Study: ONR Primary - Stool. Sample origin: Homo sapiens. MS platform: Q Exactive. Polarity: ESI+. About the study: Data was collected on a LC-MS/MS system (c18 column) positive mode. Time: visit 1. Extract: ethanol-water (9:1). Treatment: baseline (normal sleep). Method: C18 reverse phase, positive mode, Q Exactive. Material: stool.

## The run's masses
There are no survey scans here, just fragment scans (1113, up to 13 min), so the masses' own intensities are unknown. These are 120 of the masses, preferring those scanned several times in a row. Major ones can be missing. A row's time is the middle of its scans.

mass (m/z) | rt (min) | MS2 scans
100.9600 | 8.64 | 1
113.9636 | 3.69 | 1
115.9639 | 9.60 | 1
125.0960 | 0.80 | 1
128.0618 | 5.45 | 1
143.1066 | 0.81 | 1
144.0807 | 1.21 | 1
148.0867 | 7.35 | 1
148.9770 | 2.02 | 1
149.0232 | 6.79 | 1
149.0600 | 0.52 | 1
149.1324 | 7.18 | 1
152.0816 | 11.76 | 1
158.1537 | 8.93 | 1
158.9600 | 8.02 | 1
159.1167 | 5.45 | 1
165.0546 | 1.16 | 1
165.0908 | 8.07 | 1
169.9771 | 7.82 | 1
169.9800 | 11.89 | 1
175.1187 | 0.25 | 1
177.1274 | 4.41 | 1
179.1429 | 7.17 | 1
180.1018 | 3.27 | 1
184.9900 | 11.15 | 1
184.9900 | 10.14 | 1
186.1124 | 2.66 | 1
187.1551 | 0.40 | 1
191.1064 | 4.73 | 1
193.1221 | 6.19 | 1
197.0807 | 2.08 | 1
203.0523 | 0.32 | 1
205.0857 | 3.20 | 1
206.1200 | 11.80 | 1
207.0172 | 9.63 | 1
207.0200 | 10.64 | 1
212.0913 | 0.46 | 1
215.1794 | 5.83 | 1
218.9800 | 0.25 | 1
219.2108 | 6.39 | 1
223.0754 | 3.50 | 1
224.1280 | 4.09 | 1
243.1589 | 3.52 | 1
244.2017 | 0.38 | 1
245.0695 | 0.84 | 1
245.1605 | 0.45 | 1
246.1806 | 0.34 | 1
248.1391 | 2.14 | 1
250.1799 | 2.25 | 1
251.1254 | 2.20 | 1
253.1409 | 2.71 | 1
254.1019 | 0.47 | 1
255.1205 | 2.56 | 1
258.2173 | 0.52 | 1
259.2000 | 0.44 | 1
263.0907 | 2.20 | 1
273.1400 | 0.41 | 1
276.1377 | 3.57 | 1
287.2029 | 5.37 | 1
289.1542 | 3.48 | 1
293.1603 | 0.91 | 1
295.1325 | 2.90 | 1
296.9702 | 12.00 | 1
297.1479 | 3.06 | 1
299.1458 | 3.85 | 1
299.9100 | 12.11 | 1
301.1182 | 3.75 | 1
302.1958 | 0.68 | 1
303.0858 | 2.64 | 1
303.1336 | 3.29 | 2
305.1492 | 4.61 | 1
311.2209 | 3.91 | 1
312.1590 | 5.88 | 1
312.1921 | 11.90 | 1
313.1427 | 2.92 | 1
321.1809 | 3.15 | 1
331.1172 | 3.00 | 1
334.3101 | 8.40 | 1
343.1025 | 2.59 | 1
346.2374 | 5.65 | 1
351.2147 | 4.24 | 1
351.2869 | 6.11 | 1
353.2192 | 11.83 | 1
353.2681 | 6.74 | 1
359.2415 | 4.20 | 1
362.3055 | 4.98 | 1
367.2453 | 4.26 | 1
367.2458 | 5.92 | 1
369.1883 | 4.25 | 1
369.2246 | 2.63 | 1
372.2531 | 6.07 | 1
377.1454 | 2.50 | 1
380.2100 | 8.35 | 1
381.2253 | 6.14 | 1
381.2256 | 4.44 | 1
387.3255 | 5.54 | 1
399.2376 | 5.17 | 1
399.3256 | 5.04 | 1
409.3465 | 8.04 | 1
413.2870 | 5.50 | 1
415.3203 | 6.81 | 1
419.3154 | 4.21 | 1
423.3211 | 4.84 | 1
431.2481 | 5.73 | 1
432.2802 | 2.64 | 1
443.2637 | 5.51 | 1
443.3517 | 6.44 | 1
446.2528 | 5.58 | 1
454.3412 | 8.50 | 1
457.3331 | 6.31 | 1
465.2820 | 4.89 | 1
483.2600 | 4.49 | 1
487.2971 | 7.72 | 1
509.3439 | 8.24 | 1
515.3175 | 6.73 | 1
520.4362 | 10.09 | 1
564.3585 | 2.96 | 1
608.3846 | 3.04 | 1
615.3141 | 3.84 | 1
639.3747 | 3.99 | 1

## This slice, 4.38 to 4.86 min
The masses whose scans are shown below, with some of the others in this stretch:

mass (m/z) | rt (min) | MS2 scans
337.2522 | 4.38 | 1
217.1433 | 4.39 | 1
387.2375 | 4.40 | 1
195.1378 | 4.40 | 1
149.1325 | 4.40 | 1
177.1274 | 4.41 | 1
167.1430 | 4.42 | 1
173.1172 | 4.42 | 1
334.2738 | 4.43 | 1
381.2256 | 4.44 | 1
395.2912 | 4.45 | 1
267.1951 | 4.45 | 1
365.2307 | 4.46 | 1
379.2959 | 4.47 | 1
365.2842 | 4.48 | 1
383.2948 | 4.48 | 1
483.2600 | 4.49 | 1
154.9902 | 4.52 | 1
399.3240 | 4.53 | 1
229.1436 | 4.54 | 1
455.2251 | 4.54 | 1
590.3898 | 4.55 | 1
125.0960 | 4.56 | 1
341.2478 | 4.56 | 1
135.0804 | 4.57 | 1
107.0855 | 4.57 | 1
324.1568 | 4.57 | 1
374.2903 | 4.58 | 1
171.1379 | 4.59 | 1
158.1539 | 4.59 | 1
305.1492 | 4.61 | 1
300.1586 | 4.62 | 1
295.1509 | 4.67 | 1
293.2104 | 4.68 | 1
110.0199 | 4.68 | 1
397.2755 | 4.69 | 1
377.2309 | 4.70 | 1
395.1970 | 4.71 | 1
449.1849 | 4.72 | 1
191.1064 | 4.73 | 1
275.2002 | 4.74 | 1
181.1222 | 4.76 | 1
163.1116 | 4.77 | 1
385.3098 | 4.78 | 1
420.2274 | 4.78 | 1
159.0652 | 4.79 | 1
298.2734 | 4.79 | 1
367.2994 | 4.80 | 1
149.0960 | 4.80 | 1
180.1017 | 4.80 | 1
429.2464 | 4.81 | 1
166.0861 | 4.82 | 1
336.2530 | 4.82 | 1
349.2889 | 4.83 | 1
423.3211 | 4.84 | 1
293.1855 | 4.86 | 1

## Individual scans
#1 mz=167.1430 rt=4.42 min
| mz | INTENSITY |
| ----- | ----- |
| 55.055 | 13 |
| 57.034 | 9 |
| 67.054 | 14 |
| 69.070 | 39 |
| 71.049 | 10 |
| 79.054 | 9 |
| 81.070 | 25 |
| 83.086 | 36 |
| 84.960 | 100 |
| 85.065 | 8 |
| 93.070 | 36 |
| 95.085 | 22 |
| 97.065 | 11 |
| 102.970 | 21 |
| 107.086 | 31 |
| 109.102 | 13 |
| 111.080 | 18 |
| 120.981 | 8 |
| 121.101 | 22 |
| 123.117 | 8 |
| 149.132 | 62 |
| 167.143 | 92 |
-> The ion is C11H19O+. Estimated probability 1.00.
Peaks: 167.143 C11H19O+ precursor; 149.132 C11H17+ (loss of H2O); 123.117 C9H15+ (loss of C2H4O); 121.101 C9H13+ (loss of C2H6O); 111.080 C7H11O+ (loss of C4H8); 109.102 C8H13+ (loss of C3H6O); 107.086 C8H11+ (loss of C3H8O); 97.065 C6H9O+ (loss of C5H10); 95.085 C7H11+ (loss of C4H8O); 93.070 C7H9+ (loss of C4H10O); 85.065 C5H9O+ (loss of C6H10); 83.086 C6H11+ (loss of C5H8O); 81.070 C6H9+ (loss of C5H10O); 79.054 C6H7+ (loss of C5H12O); 71.049 C4H7O+ (loss of C7H12); 69.070 C5H9+ (loss of C6H10O); 67.054 C5H7+; 57.034 C3H5O+; 55.055 C4H7+

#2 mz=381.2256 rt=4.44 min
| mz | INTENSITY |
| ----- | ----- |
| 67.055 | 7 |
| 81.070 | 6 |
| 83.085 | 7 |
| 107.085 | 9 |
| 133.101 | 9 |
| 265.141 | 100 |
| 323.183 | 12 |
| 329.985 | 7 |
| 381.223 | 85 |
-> Fragments with one fitting formula: 133.101 C10H13+, 107.085 C8H11+, 83.085 C6H11+, 81.070 C6H9+, 67.055 C5H7+.

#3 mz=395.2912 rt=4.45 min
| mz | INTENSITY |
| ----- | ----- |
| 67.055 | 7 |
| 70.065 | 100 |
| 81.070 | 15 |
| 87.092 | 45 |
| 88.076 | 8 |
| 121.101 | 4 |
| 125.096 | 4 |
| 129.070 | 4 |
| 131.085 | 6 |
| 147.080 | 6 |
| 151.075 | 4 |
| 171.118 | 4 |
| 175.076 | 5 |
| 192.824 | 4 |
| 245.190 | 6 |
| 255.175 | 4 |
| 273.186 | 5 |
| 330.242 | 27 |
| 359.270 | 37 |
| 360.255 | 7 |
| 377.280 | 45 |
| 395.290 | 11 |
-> Likely formula C22H38N2O4 ([M+H]+, ion C22H39N2O4+). Estimated probability 0.82.
Peaks: 395.290 C22H39N2O4+ precursor; 377.280 C22H37N2O3+ (loss of H2O); 359.270 C22H35N2O2+ (loss of 2 H2O); 330.242 C21H32NO2+; 245.190 C17H25O+; 175.076 C11H11O2+; 151.075 C9H11O2+; 147.080 C10H11O+; 131.085 C10H11+; 129.070 C10H9+; 121.101 C9H13+; 88.076 C4H10NO+; 87.092 C4H11N2+; 81.070 C6H9+; 70.065 C4H8N+; 67.055 C5H7+

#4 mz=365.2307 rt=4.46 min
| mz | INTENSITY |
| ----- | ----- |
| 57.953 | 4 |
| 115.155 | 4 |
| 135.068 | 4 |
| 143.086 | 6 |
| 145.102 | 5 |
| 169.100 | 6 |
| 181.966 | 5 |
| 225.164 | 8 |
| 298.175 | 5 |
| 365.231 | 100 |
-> Best ion formula, uncertain: C21H33O5+. This scan alone may not settle the call.

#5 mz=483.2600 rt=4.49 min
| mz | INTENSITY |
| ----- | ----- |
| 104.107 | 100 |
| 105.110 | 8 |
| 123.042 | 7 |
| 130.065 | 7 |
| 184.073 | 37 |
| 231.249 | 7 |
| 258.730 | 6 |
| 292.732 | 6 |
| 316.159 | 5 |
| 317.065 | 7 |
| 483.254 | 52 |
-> Fragments with one fitting formula: 130.065 C9H8N+, 104.107 C5H14NO+. Possible markers: 104.107 (choline).

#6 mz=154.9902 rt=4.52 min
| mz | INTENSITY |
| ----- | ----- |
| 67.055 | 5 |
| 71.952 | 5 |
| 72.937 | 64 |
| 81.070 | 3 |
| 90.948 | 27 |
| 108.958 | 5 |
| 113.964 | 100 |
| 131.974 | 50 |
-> Likely inorganic or metal-containing ion. Estimated probability 0.80.

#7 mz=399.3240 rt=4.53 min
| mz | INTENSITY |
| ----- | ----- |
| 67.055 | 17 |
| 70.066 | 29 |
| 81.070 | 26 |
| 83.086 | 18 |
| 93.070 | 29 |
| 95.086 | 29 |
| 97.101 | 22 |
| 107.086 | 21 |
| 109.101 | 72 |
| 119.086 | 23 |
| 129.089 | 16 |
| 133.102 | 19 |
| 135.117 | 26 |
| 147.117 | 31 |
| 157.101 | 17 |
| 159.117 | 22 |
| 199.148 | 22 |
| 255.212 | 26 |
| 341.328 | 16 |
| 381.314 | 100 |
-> Mass differences fit H2O to 381.314. Fragments with one fitting formula: 159.117 C12H15+, 157.101 C12H13+, 147.117 C11H15+, 135.117 C10H15+, 133.102 C10H13+, 119.086 C9H11+, 109.101 C8H13+, 107.086 C8H11+, 97.101 C7H13+, 95.086 C7H11+, 93.070 C7H9+, 83.086 C6H11+, 81.070 C6H9+, 70.066 C4H8N+, 67.055 C5H7+. Possible markers: 70.066 (proline immonium).

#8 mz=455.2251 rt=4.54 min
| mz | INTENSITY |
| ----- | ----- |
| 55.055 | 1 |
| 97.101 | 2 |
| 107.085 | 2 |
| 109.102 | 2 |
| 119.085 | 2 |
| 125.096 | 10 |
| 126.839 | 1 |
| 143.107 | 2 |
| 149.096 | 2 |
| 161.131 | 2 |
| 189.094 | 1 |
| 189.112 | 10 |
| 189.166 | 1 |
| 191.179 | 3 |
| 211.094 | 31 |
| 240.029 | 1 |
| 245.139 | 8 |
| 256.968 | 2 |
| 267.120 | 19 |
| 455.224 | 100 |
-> Best ion formula, uncertain: C21H36NaO9+.
Peaks: 455.224 C21H36NaO9+ precursor; 267.120 C12H20NaO5+; 245.139 C12H21O5+; 211.094 C9H16NaO4+; 191.179 C14H23+; 189.112 C9H17O4+; 149.096 C10H13O+; 143.107 C8H15O2+; 125.096 C8H13O+; 119.085 C9H11+; 109.102 C8H13+; 107.085 C8H11+; 97.101 C7H13+; 55.055 C4H7+

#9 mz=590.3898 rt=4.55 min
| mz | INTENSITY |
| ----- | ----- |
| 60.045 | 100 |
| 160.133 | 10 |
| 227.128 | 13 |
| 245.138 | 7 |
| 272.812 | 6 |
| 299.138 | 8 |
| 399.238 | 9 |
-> Fragments with one fitting formula: 160.133 C8H18NO2+, 60.045 C2H6NO+.

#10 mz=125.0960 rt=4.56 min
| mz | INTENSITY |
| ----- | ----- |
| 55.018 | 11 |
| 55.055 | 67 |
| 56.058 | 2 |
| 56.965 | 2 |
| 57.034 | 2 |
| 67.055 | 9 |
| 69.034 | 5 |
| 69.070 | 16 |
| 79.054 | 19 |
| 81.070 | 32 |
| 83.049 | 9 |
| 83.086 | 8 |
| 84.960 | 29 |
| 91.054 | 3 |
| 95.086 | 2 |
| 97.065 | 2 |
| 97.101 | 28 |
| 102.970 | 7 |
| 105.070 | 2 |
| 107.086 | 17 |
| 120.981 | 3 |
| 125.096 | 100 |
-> Likely formula C8H12O ([M+H]+, ion C8H13O+). Estimated probability 0.79.
Peaks: 125.096 C8H13O+ precursor; 107.086 C8H11+ (loss of H2O); 97.101 C7H13+ (loss of CO); 91.054 C7H7+; 83.086 C6H11+ (loss of C2H2O); 83.049 C5H7O+ (loss of C3H6); 81.070 C6H9+ (loss of C2H4O); 79.054 C6H7+ (loss of C2H6O); 69.070 C5H9+ (loss of C3H4O); 69.034 C4H5O+ (loss of C4H8); 67.055 C5H7+ (loss of C3H6O); 55.055 C4H7+ (loss of C4H6O); 55.018 C3H3O+ (loss of C5H10)

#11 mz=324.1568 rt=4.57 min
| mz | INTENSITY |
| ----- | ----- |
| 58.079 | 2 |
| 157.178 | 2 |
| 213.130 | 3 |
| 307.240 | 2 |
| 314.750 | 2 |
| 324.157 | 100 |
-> Best ion formula, uncertain: C18H23NNaO3+.

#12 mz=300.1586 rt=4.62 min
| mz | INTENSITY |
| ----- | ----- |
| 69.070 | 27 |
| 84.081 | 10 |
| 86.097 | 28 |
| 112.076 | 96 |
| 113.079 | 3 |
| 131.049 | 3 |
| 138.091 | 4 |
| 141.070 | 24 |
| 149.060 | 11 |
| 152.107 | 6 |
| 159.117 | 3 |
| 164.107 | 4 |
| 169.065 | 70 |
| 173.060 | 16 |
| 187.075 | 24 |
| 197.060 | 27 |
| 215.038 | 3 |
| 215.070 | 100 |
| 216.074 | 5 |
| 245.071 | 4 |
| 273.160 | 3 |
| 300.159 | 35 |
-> [M+H]+ of C18H21NO3; best candidate, uncertain: O=C(C=CC=CC=Cc1ccc(O)c(O)c1)N1CCCCC1. Estimated probability 0.56.
Candidates for C18H21NO3 [M+H]+, with the chance of each: O=C(C=CC=CC=Cc1ccc(O)c(O)c1)N1CCCCC1 0.56; none of these 0.44
Peaks: 300.159 C18H22NO3+ precursor; 215.070 C13H11O3+ (loss of C5H11N); 197.060 C13H9O2+; 187.075 C12H11O2+; 173.060 C11H9O2+; 169.065 C12H9O+; 152.107 C9H14NO+; 149.060 C9H9O2+; 141.070 C11H9+; 112.076 C6H10NO+; 86.097 C5H12N+; 84.081 C5H10N+; 69.070 C5H9+

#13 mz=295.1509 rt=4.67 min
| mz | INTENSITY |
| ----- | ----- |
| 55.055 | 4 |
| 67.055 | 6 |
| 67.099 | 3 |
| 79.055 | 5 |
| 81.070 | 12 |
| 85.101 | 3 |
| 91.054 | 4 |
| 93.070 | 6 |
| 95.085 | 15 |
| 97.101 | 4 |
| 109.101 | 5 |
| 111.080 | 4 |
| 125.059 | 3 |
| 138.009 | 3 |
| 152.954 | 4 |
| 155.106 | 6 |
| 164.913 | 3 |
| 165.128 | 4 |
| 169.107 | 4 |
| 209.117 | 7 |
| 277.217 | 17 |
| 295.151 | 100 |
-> The ion is C14H24NaO5+. This ion alone may not settle the call. Estimated probability 0.93.
Peaks: 295.151 C14H24NaO5+ precursor; 209.117 C12H17O3+; 165.128 C11H17O+; 155.106 C9H15O2+; 125.059 C7H9O2+; 111.080 C7H11O+; 109.101 C8H13+; 97.101 C7H13+; 95.085 C7H11+; 93.070 C7H9+; 91.054 C7H7+; 85.101 C6H13+; 81.070 C6H9+; 79.055 C6H7+; 67.055 C5H7+; 55.055 C4H7+

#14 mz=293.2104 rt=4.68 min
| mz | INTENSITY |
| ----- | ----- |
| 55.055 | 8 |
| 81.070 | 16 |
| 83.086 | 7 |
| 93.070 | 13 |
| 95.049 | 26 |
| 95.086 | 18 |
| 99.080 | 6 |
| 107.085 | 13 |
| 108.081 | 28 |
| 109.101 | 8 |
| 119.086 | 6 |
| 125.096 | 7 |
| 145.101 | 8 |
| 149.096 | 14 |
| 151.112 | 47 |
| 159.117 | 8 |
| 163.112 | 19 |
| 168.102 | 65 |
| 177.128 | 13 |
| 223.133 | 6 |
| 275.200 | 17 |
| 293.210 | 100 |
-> The ion is C18H29O3+. Estimated probability 1.00. Likely class: Fatty Acyls.
Peaks: 293.210 C18H29O3+ precursor; 275.200 C18H27O2+ (loss of H2O); 223.133 C13H19O3+ (loss of C5H10); 177.128 C12H17O+; 163.112 C11H15O+; 159.117 C12H15+; 151.112 C10H15O+; 149.096 C10H13O+; 145.101 C11H13+; 125.096 C8H13O+; 119.086 C9H11+; 109.101 C8H13+; 107.085 C8H11+; 99.080 C6H11O+; 95.086 C7H11+; 95.049 C6H7O+; 93.070 C7H9+; 83.086 C6H11+; 81.070 C6H9+; 55.055 C4H7+

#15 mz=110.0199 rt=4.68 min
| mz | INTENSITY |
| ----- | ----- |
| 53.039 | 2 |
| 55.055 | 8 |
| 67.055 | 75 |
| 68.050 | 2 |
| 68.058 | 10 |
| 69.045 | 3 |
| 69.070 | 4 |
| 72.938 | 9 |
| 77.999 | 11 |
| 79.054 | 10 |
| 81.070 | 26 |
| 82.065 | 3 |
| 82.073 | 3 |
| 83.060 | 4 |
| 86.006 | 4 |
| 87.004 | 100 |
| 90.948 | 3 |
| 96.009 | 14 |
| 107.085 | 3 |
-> Unknown.

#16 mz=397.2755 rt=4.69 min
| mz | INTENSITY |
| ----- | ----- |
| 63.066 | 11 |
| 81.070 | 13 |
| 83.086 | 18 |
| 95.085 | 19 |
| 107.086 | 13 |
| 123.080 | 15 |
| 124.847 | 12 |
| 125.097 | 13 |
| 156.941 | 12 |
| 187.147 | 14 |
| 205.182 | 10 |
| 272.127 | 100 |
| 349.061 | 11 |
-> Fragments with one fitting formula: 125.097 C8H13O+, 123.080 C8H11O+, 107.086 C8H11+, 95.085 C7H11+, 83.086 C6H11+, 81.070 C6H9+.

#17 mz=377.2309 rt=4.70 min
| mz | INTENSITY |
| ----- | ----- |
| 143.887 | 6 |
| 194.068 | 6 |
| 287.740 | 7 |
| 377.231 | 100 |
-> Best ion formula, uncertain: C22H33O5+. This scan alone may not settle the call.

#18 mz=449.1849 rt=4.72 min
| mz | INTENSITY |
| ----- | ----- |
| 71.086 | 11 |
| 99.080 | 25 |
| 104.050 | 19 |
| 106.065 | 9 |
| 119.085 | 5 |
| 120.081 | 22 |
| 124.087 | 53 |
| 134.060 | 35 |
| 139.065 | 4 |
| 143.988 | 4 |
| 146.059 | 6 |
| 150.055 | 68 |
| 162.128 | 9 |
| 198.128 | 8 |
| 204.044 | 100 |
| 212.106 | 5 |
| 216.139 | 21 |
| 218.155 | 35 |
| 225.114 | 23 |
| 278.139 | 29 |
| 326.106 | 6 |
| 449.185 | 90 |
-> Likely formula C21H28N4O5S ([M+H]+, ion C21H29N4O5S+). Estimated probability 0.81.
Candidates for C21H28N4O5S [M+H]+, with the chance of each: CCCCCC(=O)CC(Nc1ccc(S(=O)(=O)Nc2nc(C)cc(C)n2)cc1)C(=O)O (in silico) 0.11; none of these 0.89
Peaks: 449.185 C21H29N4O5S+ precursor; 326.106 C15H20NO5S+; 278.139 C15H20NO4+; 225.114 C13H13N4+; 216.139 C14H18NO+; 198.128 C14H16N+; 162.128 C11H16N+; 150.055 C8H8NO2+; 134.060 C8H8NO+; 124.087 C6H10N3+; 120.081 C8H10N+; 119.085 C9H11+; 106.065 C7H8N+; 104.050 C7H6N+; 99.080 C6H11O+; 71.086 C5H11+

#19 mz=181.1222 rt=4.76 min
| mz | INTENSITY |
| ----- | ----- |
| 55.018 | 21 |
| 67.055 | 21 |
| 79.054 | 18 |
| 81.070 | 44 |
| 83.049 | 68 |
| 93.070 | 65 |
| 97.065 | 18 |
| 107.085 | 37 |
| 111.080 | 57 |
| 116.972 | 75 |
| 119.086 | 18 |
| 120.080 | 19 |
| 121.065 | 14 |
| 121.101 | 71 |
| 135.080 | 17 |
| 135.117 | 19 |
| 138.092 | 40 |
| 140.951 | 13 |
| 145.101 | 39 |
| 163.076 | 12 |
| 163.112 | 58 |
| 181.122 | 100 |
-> Mass differences fit H2O to 163.112, 2 H2O to 145.101, CH2O2 to 135.117, C2H4O2 to 121.101. Fragments with one fitting formula: 163.112 C11H15O+, 138.092 C8H12NO+, 135.117 C10H15+, 135.080 C9H11O+, 121.101 C9H13+, 121.065 C8H9O+, 120.080 C8H10N+, 119.086 C9H11+, 111.080 C7H11O+, 107.085 C8H11+, 97.065 C6H9O+, 93.070 C7H9+, 83.049 C5H7O+, 81.070 C6H9+, 79.054 C6H7+, 67.055 C5H7+, 55.018 C3H3O+. Possible markers: 120.080 (phenylalanine immonium).

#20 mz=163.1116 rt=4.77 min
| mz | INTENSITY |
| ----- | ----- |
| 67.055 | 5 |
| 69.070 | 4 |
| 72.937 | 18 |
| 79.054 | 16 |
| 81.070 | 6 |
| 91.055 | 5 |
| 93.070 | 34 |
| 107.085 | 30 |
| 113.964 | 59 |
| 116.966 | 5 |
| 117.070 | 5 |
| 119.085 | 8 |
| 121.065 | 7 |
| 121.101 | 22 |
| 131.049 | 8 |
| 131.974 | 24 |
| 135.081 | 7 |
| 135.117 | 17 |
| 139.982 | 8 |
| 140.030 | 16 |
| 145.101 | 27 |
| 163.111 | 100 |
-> The ion is C11H15O+. Estimated probability 1.00.
Peaks: 163.111 C11H15O+ precursor; 145.101 C11H13+ (loss of H2O); 135.117 C10H15+ (loss of CO); 135.081 C9H11O+ (loss of C2H4); 121.101 C9H13+ (loss of C2H2O); 121.065 C8H9O+ (loss of C3H6); 119.085 C9H11+ (loss of C2H4O); 117.070 C9H9+ (loss of C2H6O); 107.085 C8H11+ (loss of C3H4O); 93.070 C7H9+ (loss of C4H6O); 91.055 C7H7+ (loss of C4H8O); 81.070 C6H9+ (loss of C5H6O); 79.054 C6H7+ (loss of C5H8O); 69.070 C5H9+ (loss of C6H6O); 67.055 C5H7+ (loss of C6H8O)

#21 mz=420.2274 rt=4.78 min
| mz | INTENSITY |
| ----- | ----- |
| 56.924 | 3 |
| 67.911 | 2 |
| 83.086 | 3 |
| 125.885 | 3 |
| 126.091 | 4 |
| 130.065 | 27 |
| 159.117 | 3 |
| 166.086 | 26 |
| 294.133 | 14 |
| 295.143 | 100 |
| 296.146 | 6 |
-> Best ion formula, uncertain: C25H30N3O3+. Estimated probability 0.61.
Peaks: 295.143 C18H19N2O2+; 166.086 C9H12NO2+; 130.065 C9H8N+

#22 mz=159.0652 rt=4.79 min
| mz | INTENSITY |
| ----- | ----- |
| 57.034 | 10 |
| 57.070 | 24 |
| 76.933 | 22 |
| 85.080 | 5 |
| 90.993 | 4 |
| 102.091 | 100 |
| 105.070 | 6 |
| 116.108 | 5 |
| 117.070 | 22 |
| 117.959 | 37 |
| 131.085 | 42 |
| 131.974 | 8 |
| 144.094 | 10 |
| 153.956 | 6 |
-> Best ion formula, uncertain: C7H11O4+. This spectrum alone may not be enough to confirm it.

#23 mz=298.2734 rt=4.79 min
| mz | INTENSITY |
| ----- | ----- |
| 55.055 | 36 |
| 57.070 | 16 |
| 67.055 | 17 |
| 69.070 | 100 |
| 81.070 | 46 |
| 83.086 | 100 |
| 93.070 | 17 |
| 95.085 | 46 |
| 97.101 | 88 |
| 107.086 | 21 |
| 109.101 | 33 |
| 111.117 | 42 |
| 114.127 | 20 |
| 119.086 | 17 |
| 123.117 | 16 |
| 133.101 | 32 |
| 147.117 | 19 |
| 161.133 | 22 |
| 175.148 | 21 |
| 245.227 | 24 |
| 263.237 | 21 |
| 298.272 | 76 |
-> Mass differences fit H2O + NH3 to 263.237. Tentative formulas, best first: C18H36NO2+ 0.86. If C18H36NO2+: assigned product ions: 263.237 C18H31O+, 245.227 C18H29+, 161.133 C12H17+, 147.117 C11H15+, 133.101 C10H13+, 123.117 C9H15+, 119.086 C9H11+, 111.117 C8H15+, 109.101 C8H13+, 107.086 C8H11+, 97.101 C7H13+, 95.085 C7H11+, 93.070 C7H9+, 83.086 C6H11+, 81.070 C6H9+, 69.070 C5H9+, 67.055 C5H7+, 57.070 C4H9+, 55.055 C4H7+.

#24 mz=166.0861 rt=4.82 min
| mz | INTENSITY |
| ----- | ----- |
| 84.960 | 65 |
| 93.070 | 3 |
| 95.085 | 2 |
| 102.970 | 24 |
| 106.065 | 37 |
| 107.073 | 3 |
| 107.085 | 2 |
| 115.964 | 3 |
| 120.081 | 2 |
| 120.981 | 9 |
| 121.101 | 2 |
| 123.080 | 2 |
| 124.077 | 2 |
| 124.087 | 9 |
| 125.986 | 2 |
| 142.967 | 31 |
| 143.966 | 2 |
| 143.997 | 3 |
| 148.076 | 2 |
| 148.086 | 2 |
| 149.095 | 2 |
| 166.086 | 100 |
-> Likely formula C9H11NO2 ([M+H]+, ion C9H12NO2+).

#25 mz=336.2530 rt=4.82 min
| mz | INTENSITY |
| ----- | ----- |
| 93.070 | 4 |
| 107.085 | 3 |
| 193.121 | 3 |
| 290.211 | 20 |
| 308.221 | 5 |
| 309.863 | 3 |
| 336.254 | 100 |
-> Best ion formula, uncertain: C20H34NO3+. Estimated probability 0.85.
Candidates for C20H33NO3 [M+H]+, with the chance of each: ethyl 4-(11-hydroxyundecylamino)benzoate, CCOC(=O)c1ccc(NCCCCCCCCCCCO)cc1 0.22; CCOC(=O)C(=C(C)CC)C1=C(NCC(=O)C(C)CC)CCCC1 0.06; CCOC(=O)CC1(CN2CC3(CCCCC3)CC2=O)CCCCC1 (in silico) 0.03; none of these 0.69
Peaks: 336.254 C20H34NO3+ precursor; 290.211 C18H28NO2+ (loss of C2H6O); 107.085 C8H11+; 93.070 C7H9+

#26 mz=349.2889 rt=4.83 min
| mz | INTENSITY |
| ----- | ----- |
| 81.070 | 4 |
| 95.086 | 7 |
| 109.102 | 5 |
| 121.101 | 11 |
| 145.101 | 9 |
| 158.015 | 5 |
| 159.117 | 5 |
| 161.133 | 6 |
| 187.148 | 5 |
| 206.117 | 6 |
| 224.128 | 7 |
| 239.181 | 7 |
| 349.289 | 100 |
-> Best ion formula, uncertain: C26H37+. Estimated probability 0.74.
Candidates for C26H36 [M+H]+, with the chance of each: C=C(C)C1CCC2C3CC=C4CC(C5=CC=C5)CCC4(C)C3CCC12C 0.07; C=CCC1CCC2C3CC=C4CC(C5=CC=C5)CCC4(C)C3CCC12C 0.07; none of these 0.86
Peaks: 349.289 C26H37+ precursor; 187.148 C14H19+; 161.133 C12H17+; 159.117 C12H15+; 145.101 C11H13+; 121.101 C9H13+; 109.102 C8H13+; 95.086 C7H11+; 81.070 C6H9+

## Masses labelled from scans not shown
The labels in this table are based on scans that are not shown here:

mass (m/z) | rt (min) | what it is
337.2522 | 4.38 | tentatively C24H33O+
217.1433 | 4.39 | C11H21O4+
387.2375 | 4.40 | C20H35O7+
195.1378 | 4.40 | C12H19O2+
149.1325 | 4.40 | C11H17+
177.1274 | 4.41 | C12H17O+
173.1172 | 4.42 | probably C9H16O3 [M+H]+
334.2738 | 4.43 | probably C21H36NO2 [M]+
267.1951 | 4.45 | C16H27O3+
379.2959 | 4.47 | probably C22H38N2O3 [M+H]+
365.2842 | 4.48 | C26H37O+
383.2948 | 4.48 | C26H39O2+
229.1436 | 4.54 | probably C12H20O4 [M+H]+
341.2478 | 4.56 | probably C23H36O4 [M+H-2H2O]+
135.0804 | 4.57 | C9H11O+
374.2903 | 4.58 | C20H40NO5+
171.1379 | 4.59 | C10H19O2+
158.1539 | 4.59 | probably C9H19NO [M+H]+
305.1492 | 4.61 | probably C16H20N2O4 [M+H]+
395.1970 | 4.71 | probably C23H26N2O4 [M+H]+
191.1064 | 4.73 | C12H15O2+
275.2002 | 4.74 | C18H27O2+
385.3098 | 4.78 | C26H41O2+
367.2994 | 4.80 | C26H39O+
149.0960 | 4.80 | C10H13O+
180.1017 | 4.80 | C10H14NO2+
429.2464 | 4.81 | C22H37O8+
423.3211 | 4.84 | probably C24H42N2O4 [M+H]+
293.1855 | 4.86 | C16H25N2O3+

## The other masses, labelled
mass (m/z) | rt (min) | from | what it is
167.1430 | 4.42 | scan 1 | C11H19O+
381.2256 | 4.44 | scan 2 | unlabelled
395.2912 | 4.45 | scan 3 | probably C22H38N2O4 [M+H]+
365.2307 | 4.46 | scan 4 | tentatively C21H33O5+
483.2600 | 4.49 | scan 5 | unlabelled
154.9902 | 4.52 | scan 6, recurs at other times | probably an inorganic or metal-containing ion (perhaps background, or a peak's tail)
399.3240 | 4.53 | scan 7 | unlabelled
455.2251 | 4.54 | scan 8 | tentatively C21H36NaO9+
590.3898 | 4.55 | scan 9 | unlabelled
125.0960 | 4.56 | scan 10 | probably C8H12O [M+H]+
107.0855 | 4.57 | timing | probably [M+H-H2O]+ of the molecule that gives 125.0960 (C8H12O)
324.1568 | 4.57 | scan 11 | tentatively C18H23NNaO3+
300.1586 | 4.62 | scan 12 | tentatively O=C(C=CC=CC=Cc1ccc(O)c(O)c1)N1CCCCC1, C18H21NO3 [M+H]+
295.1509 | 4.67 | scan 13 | probably C14H24NaO5+
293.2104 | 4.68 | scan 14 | C18H29O3+
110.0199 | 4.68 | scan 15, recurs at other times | unlabelled (perhaps background, or a peak's tail)
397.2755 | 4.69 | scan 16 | unlabelled
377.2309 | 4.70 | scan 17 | tentatively C22H33O5+
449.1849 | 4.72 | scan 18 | probably C21H28N4O5S [M+H]+
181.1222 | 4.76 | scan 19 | unlabelled
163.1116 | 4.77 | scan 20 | C11H15O+
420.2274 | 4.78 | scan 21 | tentatively C25H30N3O3+
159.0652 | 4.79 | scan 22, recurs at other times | tentatively C7H11O4+ (perhaps background, or a peak's tail)
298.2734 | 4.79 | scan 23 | unlabelled
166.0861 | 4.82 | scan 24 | probably C9H11NO2 [M+H]+
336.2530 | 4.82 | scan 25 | tentatively C20H34NO3+
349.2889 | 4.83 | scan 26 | tentatively C26H37+

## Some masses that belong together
- At 4.56 min, 2 masses probably come from one molecule, C8H12O: 125.0960 [M+H]+ and 107.0855 [M+H-H2O]+.